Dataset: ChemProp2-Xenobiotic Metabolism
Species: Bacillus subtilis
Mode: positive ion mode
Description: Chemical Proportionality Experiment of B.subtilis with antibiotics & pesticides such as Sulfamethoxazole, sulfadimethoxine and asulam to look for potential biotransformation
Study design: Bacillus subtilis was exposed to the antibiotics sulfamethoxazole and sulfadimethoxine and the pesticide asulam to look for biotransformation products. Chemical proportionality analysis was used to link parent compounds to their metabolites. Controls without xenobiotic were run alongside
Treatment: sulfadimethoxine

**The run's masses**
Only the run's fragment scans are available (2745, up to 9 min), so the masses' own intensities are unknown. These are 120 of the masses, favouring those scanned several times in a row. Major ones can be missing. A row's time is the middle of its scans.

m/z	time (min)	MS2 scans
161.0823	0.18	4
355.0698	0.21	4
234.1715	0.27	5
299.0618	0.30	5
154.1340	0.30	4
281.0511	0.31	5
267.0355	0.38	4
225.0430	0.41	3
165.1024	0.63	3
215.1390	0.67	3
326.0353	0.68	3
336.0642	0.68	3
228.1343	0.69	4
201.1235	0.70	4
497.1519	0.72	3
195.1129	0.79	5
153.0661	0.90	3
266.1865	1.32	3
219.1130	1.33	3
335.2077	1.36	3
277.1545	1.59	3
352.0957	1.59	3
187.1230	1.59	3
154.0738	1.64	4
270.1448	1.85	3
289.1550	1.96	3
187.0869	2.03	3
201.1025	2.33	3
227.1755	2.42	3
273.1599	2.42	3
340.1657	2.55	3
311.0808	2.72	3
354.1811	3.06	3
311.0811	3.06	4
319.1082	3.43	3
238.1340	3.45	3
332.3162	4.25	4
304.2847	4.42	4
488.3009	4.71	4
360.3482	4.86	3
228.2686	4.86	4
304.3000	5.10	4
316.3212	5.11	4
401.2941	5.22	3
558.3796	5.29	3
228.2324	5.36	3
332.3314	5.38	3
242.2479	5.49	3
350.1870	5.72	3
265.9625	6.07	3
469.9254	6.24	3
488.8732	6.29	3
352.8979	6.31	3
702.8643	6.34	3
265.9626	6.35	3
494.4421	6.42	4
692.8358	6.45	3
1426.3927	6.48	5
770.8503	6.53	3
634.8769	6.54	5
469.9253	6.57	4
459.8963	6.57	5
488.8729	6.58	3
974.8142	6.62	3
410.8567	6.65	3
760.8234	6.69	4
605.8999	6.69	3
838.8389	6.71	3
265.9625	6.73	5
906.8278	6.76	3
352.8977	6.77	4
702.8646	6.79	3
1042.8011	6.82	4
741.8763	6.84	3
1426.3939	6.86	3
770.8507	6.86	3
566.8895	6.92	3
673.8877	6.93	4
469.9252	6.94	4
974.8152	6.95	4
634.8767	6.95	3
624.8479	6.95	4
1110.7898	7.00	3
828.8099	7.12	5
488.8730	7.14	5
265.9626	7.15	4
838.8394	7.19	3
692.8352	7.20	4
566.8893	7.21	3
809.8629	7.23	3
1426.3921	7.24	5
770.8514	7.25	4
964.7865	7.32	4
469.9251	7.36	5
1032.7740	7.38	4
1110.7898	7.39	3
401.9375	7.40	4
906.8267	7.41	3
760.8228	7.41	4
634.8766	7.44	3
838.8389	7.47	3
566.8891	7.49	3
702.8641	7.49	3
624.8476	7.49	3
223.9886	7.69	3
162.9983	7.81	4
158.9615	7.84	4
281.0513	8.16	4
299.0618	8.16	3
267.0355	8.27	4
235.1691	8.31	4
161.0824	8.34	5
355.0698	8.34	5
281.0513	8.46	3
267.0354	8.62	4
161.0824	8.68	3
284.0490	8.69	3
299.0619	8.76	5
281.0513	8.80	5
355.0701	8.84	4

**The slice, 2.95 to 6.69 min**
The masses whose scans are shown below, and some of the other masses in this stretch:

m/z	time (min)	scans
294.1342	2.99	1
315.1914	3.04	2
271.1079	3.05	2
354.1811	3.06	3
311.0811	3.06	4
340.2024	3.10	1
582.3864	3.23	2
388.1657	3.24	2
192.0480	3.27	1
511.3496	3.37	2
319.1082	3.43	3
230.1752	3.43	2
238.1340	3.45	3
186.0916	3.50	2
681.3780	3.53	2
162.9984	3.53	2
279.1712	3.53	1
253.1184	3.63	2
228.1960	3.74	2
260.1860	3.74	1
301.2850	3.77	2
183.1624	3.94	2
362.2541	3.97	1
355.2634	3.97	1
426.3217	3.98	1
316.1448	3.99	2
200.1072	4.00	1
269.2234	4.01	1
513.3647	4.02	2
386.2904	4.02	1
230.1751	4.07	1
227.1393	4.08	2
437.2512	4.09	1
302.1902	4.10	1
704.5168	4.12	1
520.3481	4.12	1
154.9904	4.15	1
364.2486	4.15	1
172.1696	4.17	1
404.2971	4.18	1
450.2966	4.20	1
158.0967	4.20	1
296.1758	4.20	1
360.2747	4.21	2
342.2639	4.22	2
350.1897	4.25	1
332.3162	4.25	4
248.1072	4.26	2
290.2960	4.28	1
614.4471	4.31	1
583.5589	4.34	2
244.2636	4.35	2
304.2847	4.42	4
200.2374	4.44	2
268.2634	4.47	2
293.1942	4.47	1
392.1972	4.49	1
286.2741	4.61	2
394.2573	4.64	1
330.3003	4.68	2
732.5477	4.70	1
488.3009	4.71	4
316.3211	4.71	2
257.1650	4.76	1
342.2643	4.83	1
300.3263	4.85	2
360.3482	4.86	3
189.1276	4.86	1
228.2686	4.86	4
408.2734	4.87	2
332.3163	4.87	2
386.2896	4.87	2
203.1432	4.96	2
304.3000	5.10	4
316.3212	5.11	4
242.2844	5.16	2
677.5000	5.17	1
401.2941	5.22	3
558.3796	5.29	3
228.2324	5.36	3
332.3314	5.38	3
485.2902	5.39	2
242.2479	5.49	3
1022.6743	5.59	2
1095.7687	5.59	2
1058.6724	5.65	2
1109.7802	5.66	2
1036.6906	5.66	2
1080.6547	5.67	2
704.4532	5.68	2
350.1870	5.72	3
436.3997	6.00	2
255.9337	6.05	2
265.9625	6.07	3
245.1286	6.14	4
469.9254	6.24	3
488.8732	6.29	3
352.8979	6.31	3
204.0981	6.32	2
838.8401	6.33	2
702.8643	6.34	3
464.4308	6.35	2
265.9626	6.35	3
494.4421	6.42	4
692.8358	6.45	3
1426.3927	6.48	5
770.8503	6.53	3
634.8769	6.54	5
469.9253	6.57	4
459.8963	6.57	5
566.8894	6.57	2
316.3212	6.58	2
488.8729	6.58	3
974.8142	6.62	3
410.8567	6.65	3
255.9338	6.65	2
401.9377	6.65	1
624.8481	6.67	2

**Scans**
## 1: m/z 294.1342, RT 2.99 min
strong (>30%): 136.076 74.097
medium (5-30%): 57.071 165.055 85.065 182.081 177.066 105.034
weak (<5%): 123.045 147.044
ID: Ion C15H20NO5+, likely [M+H]+ of C15H19NO5; structure open. Estimated probability 0.95. Likely class: Carboxylic acids and derivatives.
Assigned peaks: 57.071 C4H9+ | 74.097 C4H12N+ | 85.065 C5H9O+ | 105.034 C7H5O+ | 123.045 C7H7O2+ | 136.076 C8H10NO+ | 147.044 C9H7O2+ | 165.055 C9H9O3+ | 182.081 C9H12NO3+

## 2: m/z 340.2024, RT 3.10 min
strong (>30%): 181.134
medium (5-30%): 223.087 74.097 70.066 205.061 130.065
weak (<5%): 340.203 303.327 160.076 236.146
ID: Tentative composition C20H26N3O2+. Estimated probability 0.58.
Assigned peaks: 70.066 C4H8N+ | 74.097 C4H12N+ | 130.065 C9H8N+ | 181.134 C10H17N2O+ | 223.087 C14H11N2O+ | 340.203 C20H26N3O2+ (precursor)

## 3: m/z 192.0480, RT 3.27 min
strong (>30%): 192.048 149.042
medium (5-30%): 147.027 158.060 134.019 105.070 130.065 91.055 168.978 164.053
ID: Ion C10H10NOS+, likely [M+H]+ of C10H9NOS; structure open. Estimated probability 0.94.
Assigned peaks: 91.055 C7H7+ | 105.070 C8H9+ (loss of C2HNOS) | 130.065 C9H8N+ (loss of CH2OS) | 134.019 C8H6S+• | 147.027 C9H7S+ (loss of CH3NO) | 149.042 C9H9S+ (loss of HNCO) | 158.060 C10H8NO+ (loss of H2S) | 164.053 C9H10NS+ (loss of CO) | 192.048 C10H10NOS+ (precursor)

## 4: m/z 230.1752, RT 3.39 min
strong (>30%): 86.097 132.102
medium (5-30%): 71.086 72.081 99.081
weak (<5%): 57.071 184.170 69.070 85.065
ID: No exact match. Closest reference: Leu-C7:0, CCCCCCC(=O)NC(CC(C)C)C(=O)O ([M+H]+ 244.1907), shifted by -14.0157 (-CH2). (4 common, 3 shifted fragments) Ion C12H24NO3+, neutral C12H23NO3. Reads as one CH2 fewer (demethylated form or lower homolog).
Assigned peaks: 57.071 C4H9+ | 69.070 C5H9+ | 71.086 C5H11+ | 72.081 C4H10N+ | 86.097 C5H12N+ | 99.081 C6H11O+ | 132.102 C6H14NO2+ (loss of C6H10O) | 184.170 C11H22NO+ (loss of CH2O2)

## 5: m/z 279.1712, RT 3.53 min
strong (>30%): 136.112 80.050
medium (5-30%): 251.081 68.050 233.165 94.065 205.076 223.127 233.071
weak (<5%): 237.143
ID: Ion C15H23N2O3+, likely [M+H]+ of C15H22N2O3; structure open. Estimated probability 0.96. Likely class: Carboxylic acids and derivatives.
Possible structures for C15H22N2O3 [M+H]+ (probability): CC(C)CC(C(=O)N1CCCC1C(=O)O)n1cccc1 (in silico) 0.11 | none of these 0.89
Assigned peaks: 68.050 C4H6N+ | 80.050 C5H6N+ | 94.065 C6H8N+ | 136.112 C9H14N+ | 233.165 C14H21N2O+ (loss of CH2O2)

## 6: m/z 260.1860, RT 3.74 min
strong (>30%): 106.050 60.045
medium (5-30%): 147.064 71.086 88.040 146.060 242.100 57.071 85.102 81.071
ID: Composition C13H26NO4+; not identified further. Estimated probability 1.00. Likely class: Carboxylic acids and derivatives.
Assigned peaks: 57.071 C4H9+ | 60.045 C2H6NO+ | 71.086 C5H11+ | 81.071 C6H9+ | 85.102 C6H13+ | 88.040 C3H6NO2+ | 106.050 C3H8NO3+

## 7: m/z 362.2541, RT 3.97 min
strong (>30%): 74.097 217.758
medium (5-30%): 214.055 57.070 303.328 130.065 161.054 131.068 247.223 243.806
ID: Tentative composition C18H36NO6+. This scan alone may not settle the call. Estimated probability 0.75.
Assigned peaks: 57.070 C4H9+ | 74.097 C4H12N+ | 130.065 C9H8N+

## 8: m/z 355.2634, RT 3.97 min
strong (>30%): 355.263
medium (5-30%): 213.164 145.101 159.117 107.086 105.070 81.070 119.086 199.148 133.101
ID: Composition C24H35O2+; not identified further. Estimated probability 1.00. Likely class: Steroids and steroid derivatives.
Assigned peaks: 81.070 C6H9+ | 105.070 C8H9+ | 107.086 C8H11+ | 119.086 C9H11+ | 133.101 C10H13+ | 145.101 C11H13+ | 159.117 C12H15+ | 199.148 C15H19+ | 213.164 C16H21+ | 355.263 C24H35O2+ (precursor)

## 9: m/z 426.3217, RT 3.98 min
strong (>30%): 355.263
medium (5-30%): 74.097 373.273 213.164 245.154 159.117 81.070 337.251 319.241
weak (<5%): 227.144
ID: [M+NH4]+ of C24H40O5; best candidate, uncertain: cholic acid, CC(CCC(=O)O)C1CCC2C3C(O)CC4CC(O)CCC4(C)C3CC(O)C12C. Estimated probability 0.61. Likely class: Steroids and steroid derivatives.
Possible structures for C24H40O5 [M+NH4]+ (probability): cholic acid, CC(CCC(=O)O)C1CCC2C3C(O)CC4CC(O)CCC4(C)C3CC(O)C12C 0.61 | avicholic acid, CC(CCC(=O)O)C1C(O)CC2C3C(O)CC4CC(O)CCC4(C)C3CCC21C 0.04 | none of these 0.35
Assigned peaks: 81.070 C6H9+ | 159.117 C12H15+ | 213.164 C16H21+ | 227.144 C16H19O+ | 355.263 C24H35O2+

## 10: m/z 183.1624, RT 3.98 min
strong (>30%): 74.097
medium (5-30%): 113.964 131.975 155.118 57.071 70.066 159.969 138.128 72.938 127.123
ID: By mass alone: 138.128 C9H16N+, 127.123 C7H15N2+.

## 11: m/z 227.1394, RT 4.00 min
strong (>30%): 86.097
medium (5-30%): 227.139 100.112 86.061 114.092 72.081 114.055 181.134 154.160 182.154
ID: Ion C11H19N2O3+, likely [M+H]+ of C11H18N2O3; structure open. Estimated probability 0.82.
Possible structures for C11H18N2O3 [M+H]+ (probability): cyclo(L-Leu-L-4-Hyp), CC(C)CC1NC(=O)C2CC(O)CN2C1=O 0.15 | CC(C)CC1NC(=O)C2C(O)CCN2C1=O 0.11 | CCC(C)C1NC(=O)C2CC(O)CN2C1=O 0.06 | CCC(C)C1NC(=O)C2C(O)CCN2C1=O 0.04 | CC(C)CC1N=C(O)C2CCC(O)N2C1=O 0.03 | none of these 0.61
Assigned peaks: 72.081 C4H10N+ | 86.061 C4H8NO+ | 86.097 C5H12N+ | 100.112 C6H14N+ | 114.055 C5H8NO2+ | 114.092 C6H12NO+ | 181.134 C10H17N2O+ (loss of CH2O2) | 227.139 C11H19N2O3+ (precursor)

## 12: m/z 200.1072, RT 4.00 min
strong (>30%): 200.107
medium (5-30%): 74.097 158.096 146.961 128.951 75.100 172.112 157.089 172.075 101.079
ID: Tentative composition C13H14NO+.

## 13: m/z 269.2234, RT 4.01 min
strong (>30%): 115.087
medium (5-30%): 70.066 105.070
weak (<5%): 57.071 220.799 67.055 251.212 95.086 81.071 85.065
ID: Tentative composition C15H29N2O2+. Estimated probability 0.66.
Assigned peaks: 57.071 C4H9+ | 70.066 C4H8N+ | 105.070 C8H9+ | 115.087 C5H11N2O+

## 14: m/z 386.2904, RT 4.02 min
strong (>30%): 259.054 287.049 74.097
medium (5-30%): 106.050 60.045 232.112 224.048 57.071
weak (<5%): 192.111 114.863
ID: Composition C21H40NO5+; not identified further. This scan alone may not settle the call. Much of the strong signal is not assigned to this ion.

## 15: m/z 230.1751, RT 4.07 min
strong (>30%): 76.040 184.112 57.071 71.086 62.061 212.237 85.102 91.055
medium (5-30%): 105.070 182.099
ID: Tentatively Gly-C10:0, CCCCCCCCCC(=O)NCC(=O)O or a related isomer (C12H23NO3, [M+H]+). Estimated probability 0.69. Likely class: Carboxylic acids and derivatives.
Possible structures for C12H23NO3 [M+H]+ (probability): Gly-C10:0, CCCCCCCCCC(=O)NCC(=O)O 0.48 | none of these 0.52
Assigned peaks: 57.071 C4H9+ | 62.061 C2H8NO+ | 71.086 C5H11+ | 76.040 C2H6NO2+ | 85.102 C6H13+ | 91.055 C7H7+ | 105.070 C8H9+

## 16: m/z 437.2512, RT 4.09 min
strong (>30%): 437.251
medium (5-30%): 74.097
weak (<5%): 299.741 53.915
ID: Tentative composition C22H38NaO7+. Another ion of the same compound would help confirm this.

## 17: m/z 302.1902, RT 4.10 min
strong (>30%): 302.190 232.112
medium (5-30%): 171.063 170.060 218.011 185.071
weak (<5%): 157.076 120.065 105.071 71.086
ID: No confident match or formula.

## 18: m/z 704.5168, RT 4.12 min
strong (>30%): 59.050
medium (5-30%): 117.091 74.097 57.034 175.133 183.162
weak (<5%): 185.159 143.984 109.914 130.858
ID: Ion C34H74NO13+, likely [M+NH4]+ of C34H70O13; structure open. Estimated probability 0.77. Likely class: Organooxygen compounds.
Assigned peaks: 57.034 C3H5O+ | 59.050 C3H7O+ | 117.091 C6H13O2+ | 175.133 C9H19O3+

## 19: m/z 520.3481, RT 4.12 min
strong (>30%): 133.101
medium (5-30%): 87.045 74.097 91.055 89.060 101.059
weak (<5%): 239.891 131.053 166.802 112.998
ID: Tentative composition C26H50NO9+. Estimated probability 0.68.
Assigned peaks: 87.045 C4H7O2+ | 89.060 C4H9O2+ | 91.055 C7H7+ | 133.101 C10H13+

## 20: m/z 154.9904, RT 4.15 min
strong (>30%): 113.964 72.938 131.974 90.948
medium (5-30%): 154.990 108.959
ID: Reads as inorganic or metal-containing ion. Estimated probability 0.80.

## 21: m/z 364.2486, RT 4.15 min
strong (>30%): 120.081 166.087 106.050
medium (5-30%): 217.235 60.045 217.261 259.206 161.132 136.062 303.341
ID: Ion C21H34NO4+, likely [M+H]+ of C21H33NO4; structure open. Estimated probability 0.93.
Possible structures for C21H33NO4 [M+H]+ (probability): 2-(12-hydroxydodecanoylamino)-3-phenylpropanoic acid, O=C(CCCCCCCCCCCO)NC(Cc1ccccc1)C(=O)O 0.08 | none of these 0.92
Assigned peaks: 60.045 C2H6NO+ | 106.050 C3H8NO3+ | 120.081 C8H10N+ | 161.132 C12H17+ | 166.087 C9H12NO2+ | 259.206 C18H27O+

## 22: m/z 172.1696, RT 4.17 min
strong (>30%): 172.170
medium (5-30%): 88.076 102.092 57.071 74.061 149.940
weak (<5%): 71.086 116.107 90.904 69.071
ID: Likely Decanamide, CCCCCCCCCC(N)=O (C10H21NO, [M+H]+). Estimated probability 0.74. Likely class: Fatty Acyls.
Possible structures for C10H21NO [M+H]+ (probability): Decanamide, CCCCCCCCCC(N)=O 0.74 | none of these 0.26
Assigned peaks: 57.071 C4H9+ (piece *CCCC) | 69.071 C5H9+ | 71.086 C5H11+ (piece *CCCCC) | 74.061 C3H8NO+ (loss of C7H14) | 88.076 C4H10NO+ (piece *CCCC(N)=O) | 102.092 C5H12NO+ (piece *CCCCC(N)=O) | 116.107 C6H14NO+ (piece *CCCCCC(N)=O) | 172.170 C10H22NO+ (precursor)

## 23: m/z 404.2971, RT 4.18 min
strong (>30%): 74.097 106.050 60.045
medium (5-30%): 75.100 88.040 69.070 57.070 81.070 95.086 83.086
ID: By mass alone: 106.050 C3H8NO3+, 95.086 C7H11+, 88.040 C3H6NO2+, 83.086 C6H11+, 81.070 C6H9+, 69.070 C5H9+, 57.070 C4H9+.

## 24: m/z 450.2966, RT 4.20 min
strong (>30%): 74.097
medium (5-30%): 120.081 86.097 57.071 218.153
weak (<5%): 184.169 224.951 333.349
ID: By mass alone: 120.081 C8H10N+, 86.097 C5H12N+. Commonly read as 120.081 (phenylalanine immonium), though other structures fit.

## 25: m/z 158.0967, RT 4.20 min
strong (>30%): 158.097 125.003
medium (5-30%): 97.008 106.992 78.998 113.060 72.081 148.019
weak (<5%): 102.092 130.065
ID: Tentative composition C11H12N+. Possibly formed in the source. Much of the strong signal is not assigned to this ion.

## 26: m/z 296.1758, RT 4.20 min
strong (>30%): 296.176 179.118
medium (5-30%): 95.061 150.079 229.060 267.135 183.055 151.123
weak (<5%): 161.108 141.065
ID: Ion C18H22N3O+, likely [M+H]+ of C18H21N3O; structure open. Estimated probability 0.86.
Possible structures for C18H21N3O [M+H]+ (probability): CCC(C)c1nc(C)c(Cc2c[nH]c3ccccc23)[nH]c1=O (in silico) 0.13 | none of these 0.87
Assigned peaks: 95.061 C5H7N2+ | 150.079 C8H10N2O+• | 151.123 C9H15N2+ | 161.108 C10H13N2+ | 179.118 C10H15N2O+ | 183.055 C11H7N2O+ | 296.176 C18H22N3O+ (precursor)

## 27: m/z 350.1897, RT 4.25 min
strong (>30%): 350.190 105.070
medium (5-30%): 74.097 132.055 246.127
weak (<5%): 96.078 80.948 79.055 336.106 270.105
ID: Tentative formulas, best first: C18H28N3O2S+, score 0.16. By mass alone: 105.070 C8H9+.

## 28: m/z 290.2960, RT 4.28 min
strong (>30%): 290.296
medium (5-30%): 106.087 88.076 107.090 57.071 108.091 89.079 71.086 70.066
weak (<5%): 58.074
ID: By mass alone: 88.076 C4H10NO+.

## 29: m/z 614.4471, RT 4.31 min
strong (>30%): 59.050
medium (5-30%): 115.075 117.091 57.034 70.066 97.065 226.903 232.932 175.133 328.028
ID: Ion C30H64NO11+, likely [M+NH4]+ of C30H60O11; structure open. Estimated probability 0.94. Likely class: Organooxygen compounds.
Possible structures for C30H60O11 [M+NH4]+ (probability): CC(O)COC(C)COC(C)COC(C)COC(C)COC(C)COC(C)COC(C)COC(C)COCC1CO1 (in silico) 0.16 | CC(CO)OCC(C)OCC(C)OCC(C)OCC(C)OCC(C)OCC(C)OCC(C)OCC(C)OCC1CO1 (in silico) 0.06 | none of these 0.78
Assigned peaks: 57.034 C3H5O+ | 59.050 C3H7O+ | 97.065 C6H9O+ | 115.075 C6H11O2+ | 117.091 C6H13O2+ | 175.133 C9H19O3+

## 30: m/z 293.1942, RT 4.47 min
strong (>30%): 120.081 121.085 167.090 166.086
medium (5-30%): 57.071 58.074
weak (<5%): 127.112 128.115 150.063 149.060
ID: [M+H]+ of C17H25NO3; best candidate, uncertain: Phe-C8:0, CCCCCCCC(=O)NC(Cc1ccccc1)C(=O)O. Estimated probability 0.67. Likely class: Carboxylic acids and derivatives. The selected precursor is its M+1 isotope peak.

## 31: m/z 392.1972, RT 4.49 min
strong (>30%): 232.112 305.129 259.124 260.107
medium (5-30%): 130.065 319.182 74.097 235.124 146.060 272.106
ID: Ion C23H26N3O3+, likely [M+H]+ of C23H25N3O3; structure open. Estimated probability 0.80.
Assigned peaks: 74.097 C4H12N+ | 130.065 C9H8N+ | 146.060 C9H8NO+ | 232.112 C17H14N+ | 235.124 C16H15N2+ | 259.124 C18H15N2+ | 260.107 C18H14NO+ | 305.129 C19H17N2O2+ (loss of C4H9NO) | 319.182 C21H23N2O+ (loss of C2H3NO2)

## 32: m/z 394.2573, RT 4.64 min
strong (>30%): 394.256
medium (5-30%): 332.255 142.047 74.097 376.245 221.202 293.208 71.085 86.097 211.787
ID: Ion C20H37NNaO5+, likely [M+Na]+ of C20H37NO5; structure open.

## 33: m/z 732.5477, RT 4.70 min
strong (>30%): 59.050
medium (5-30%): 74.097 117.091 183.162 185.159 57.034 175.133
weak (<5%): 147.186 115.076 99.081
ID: Composition C36H78NO13+; not identified further. Estimated probability 0.96. Likely class: Organooxygen compounds.
Assigned peaks: 57.034 C3H5O+ | 59.050 C3H7O+ | 117.091 C6H13O2+ | 175.133 C9H19O3+

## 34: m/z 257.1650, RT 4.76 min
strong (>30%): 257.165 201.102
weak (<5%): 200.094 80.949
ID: Ion C16H21N2O+, likely [M+H]+ of C16H20N2O; structure open. Estimated probability 0.85.
Assigned peaks: 201.102 C12H13N2O+ (loss of C4H8) | 257.165 C16H21N2O+ (precursor)

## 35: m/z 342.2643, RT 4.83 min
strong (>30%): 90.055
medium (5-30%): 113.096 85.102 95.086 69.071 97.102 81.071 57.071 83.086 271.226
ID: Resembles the [M+H]+ spectrum of FA 16:2 amide of alanine (m/z 324.2533); the precursor differs by +H2O. (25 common, 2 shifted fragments) Ion formula C19H36NO4+. Reads as water added: a hydrated form, or a less dehydrated ion of the same compound. Treat the relationship as a lead only.
Assigned peaks: 57.071 C4H9+ | 69.071 C5H9+ | 81.071 C6H9+ | 83.086 C6H11+ | 90.055 C3H8NO2+ | 95.086 C7H11+ | 97.102 C7H13+ | 113.096 C7H13O+

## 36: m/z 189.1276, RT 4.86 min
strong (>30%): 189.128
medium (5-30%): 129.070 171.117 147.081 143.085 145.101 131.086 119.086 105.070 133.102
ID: Composition C13H17O+; not identified further. This scan alone may not settle the call. Estimated probability 0.98.
Assigned peaks: 105.070 C8H9+ (loss of C5H8O) | 119.086 C9H11+ (loss of C4H6O) | 129.070 C10H9+ (loss of C3H8O) | 131.086 C10H11+ (loss of C3H6O) | 133.102 C10H13+ (loss of C3H4O) | 143.085 C11H11+ (loss of C2H6O) | 145.101 C11H13+ (loss of C2H4O) | 147.081 C10H11O+ (loss of C3H6) | 171.117 C13H15+ (loss of H2O) | 189.128 C13H17O+ (precursor)

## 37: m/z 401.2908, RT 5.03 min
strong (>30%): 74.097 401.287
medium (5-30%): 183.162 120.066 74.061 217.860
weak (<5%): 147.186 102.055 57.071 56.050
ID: By mass alone: 120.066 C4H10NO3+, 74.061 C3H8NO+.

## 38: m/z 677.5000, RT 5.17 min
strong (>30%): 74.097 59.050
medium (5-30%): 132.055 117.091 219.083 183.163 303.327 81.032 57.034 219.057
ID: By mass alone: 117.091 C6H13O2+.

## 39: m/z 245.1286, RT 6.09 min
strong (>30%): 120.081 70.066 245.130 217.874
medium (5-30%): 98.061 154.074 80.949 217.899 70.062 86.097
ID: Ion C14H17N2O2+, likely [M+H]+ of C14H16N2O2; structure open. Estimated probability 0.88. Likely class: Carboxylic acids and derivatives.
Possible structures for C14H16N2O2 [M+H]+ (probability): cyclo(L-Phe-D-Pro), O=C1NC(Cc2ccccc2)C(=O)N2CCCC12 0.39 | none of these 0.61
Assigned peaks: 70.066 C4H8N+ | 86.097 C5H12N+ | 98.061 C5H8NO+ | 120.081 C8H10N+ | 154.074 C7H10N2O2+• | 245.130 C14H17N2O2+ (precursor)

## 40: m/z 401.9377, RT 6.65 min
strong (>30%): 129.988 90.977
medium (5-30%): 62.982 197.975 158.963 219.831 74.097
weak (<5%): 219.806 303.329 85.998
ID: Reads as inorganic or metal-containing ion. Estimated probability 0.80.

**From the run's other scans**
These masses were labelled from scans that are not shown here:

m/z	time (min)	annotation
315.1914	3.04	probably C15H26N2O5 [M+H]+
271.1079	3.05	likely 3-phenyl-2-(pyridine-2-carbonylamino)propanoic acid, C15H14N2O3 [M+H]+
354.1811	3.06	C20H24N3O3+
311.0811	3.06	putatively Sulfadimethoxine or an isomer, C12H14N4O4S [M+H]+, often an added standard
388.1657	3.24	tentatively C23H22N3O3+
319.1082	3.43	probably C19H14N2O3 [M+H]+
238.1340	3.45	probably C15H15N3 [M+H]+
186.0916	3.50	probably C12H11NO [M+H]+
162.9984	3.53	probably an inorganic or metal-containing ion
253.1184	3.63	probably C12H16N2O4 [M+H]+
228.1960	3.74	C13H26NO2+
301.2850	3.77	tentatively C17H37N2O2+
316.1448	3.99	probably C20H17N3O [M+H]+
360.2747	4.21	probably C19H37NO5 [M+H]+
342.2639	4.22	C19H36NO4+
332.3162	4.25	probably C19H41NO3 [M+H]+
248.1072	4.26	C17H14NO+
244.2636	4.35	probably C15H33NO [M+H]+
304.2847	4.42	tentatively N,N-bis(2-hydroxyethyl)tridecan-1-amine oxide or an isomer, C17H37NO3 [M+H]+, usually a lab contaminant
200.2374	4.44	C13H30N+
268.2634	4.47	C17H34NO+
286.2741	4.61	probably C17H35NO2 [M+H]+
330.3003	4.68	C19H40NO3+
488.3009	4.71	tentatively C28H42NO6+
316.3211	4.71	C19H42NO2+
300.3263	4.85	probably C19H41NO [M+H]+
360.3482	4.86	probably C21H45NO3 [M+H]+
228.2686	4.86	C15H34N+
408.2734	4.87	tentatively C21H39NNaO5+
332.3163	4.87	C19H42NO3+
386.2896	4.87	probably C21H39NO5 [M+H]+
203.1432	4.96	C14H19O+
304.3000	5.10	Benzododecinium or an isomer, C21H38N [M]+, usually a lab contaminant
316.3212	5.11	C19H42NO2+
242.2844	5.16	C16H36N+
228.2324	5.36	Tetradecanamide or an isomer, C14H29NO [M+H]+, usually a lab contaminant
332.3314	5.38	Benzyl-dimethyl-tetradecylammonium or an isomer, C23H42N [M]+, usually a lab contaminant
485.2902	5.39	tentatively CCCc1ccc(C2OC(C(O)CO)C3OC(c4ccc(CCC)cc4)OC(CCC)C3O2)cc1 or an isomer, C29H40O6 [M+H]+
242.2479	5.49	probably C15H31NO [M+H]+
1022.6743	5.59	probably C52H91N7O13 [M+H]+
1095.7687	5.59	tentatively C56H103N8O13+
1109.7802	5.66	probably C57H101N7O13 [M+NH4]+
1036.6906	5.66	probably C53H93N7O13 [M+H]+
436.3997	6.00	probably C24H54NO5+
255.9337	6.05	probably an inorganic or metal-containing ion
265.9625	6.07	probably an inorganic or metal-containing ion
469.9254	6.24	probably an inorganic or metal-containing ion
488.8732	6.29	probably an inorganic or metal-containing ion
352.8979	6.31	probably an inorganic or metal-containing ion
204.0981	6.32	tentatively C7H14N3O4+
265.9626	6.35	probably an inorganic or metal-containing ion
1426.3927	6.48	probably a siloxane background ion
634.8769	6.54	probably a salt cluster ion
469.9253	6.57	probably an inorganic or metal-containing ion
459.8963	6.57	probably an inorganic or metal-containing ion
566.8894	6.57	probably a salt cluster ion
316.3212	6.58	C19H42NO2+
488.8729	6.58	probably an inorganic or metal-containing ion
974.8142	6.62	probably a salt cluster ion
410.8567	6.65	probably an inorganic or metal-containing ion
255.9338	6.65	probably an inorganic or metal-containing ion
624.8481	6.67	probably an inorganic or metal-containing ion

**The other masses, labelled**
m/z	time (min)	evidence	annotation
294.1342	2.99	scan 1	probably C15H19NO5 [M+H]+
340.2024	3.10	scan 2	tentatively C20H26N3O2+
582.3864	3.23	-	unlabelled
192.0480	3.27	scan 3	probably C10H9NOS [M+H]+
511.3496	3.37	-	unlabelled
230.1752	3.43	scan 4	probably C12H23NO3 [M+H]+
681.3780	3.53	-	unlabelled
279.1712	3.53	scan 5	probably C15H22N2O3 [M+H]+
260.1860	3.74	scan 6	C13H26NO4+
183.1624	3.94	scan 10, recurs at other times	unlabelled (perhaps background, or a peak's tail)
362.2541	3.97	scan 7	tentatively C18H36NO6+
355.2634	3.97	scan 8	C24H35O2+
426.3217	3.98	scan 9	tentatively cholic acid, C24H40O5 [M+NH4]+
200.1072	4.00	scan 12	tentatively C13H14NO+
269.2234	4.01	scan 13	tentatively C15H29N2O2+
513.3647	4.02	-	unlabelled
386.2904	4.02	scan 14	probably C21H40NO5+ (the spectrum may be mixed)
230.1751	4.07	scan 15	tentatively Gly-C10:0 or an isomer, C12H23NO3 [M+H]+
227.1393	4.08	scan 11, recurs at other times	probably C11H18N2O3 [M+H]+ (perhaps background, or a peak's tail)
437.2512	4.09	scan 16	tentatively C22H38NaO7+
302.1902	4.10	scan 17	unlabelled
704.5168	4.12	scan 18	probably C34H70O13 [M+NH4]+
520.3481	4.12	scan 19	tentatively C26H50NO9+
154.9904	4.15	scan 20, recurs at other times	probably an inorganic or metal-containing ion (perhaps background, or a peak's tail)
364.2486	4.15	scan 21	probably C21H33NO4 [M+H]+
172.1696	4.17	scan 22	likely Decanamide, C10H21NO [M+H]+
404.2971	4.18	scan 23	unlabelled
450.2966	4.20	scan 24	unlabelled
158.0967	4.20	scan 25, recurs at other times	tentatively C11H12N+ (the spectrum may be mixed) (perhaps background, or a peak's tail)
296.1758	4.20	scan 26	probably C18H21N3O [M+H]+
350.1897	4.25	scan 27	unlabelled
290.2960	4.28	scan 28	unlabelled
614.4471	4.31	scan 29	probably C30H60O11 [M+NH4]+
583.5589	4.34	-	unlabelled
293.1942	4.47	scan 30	perhaps an isotope peak of C17H26NO3+
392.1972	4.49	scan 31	probably C23H25N3O3 [M+H]+
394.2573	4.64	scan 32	probably C20H37NO5 [M+Na]+
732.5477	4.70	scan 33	C36H78NO13+
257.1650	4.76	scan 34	probably C16H20N2O [M+H]+
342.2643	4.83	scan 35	C19H36NO4+
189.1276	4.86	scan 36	probably C13H17O+
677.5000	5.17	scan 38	unlabelled
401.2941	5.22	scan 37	unlabelled
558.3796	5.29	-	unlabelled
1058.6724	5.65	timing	probably [M+Na]+ of the molecule that gives 1036.6906 (C53H93N7O13)
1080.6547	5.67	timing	probably [M+2Na-H]+ of the molecule that gives 1036.6906 (C53H93N7O13)
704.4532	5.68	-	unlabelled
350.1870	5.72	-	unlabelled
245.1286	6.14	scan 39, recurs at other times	probably C14H16N2O2 [M+H]+ (perhaps background, or a peak's tail)
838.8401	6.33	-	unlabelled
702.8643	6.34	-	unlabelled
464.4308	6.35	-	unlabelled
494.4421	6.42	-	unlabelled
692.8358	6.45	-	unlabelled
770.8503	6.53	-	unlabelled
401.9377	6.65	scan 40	probably an inorganic or metal-containing ion

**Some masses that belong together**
- At 5.66 min, 3 masses probably come from one molecule, C53H93N7O13: 1036.6906 [M+H]+, 1058.6724 [M+Na]+ and 1080.6547 [M+2Na-H]+.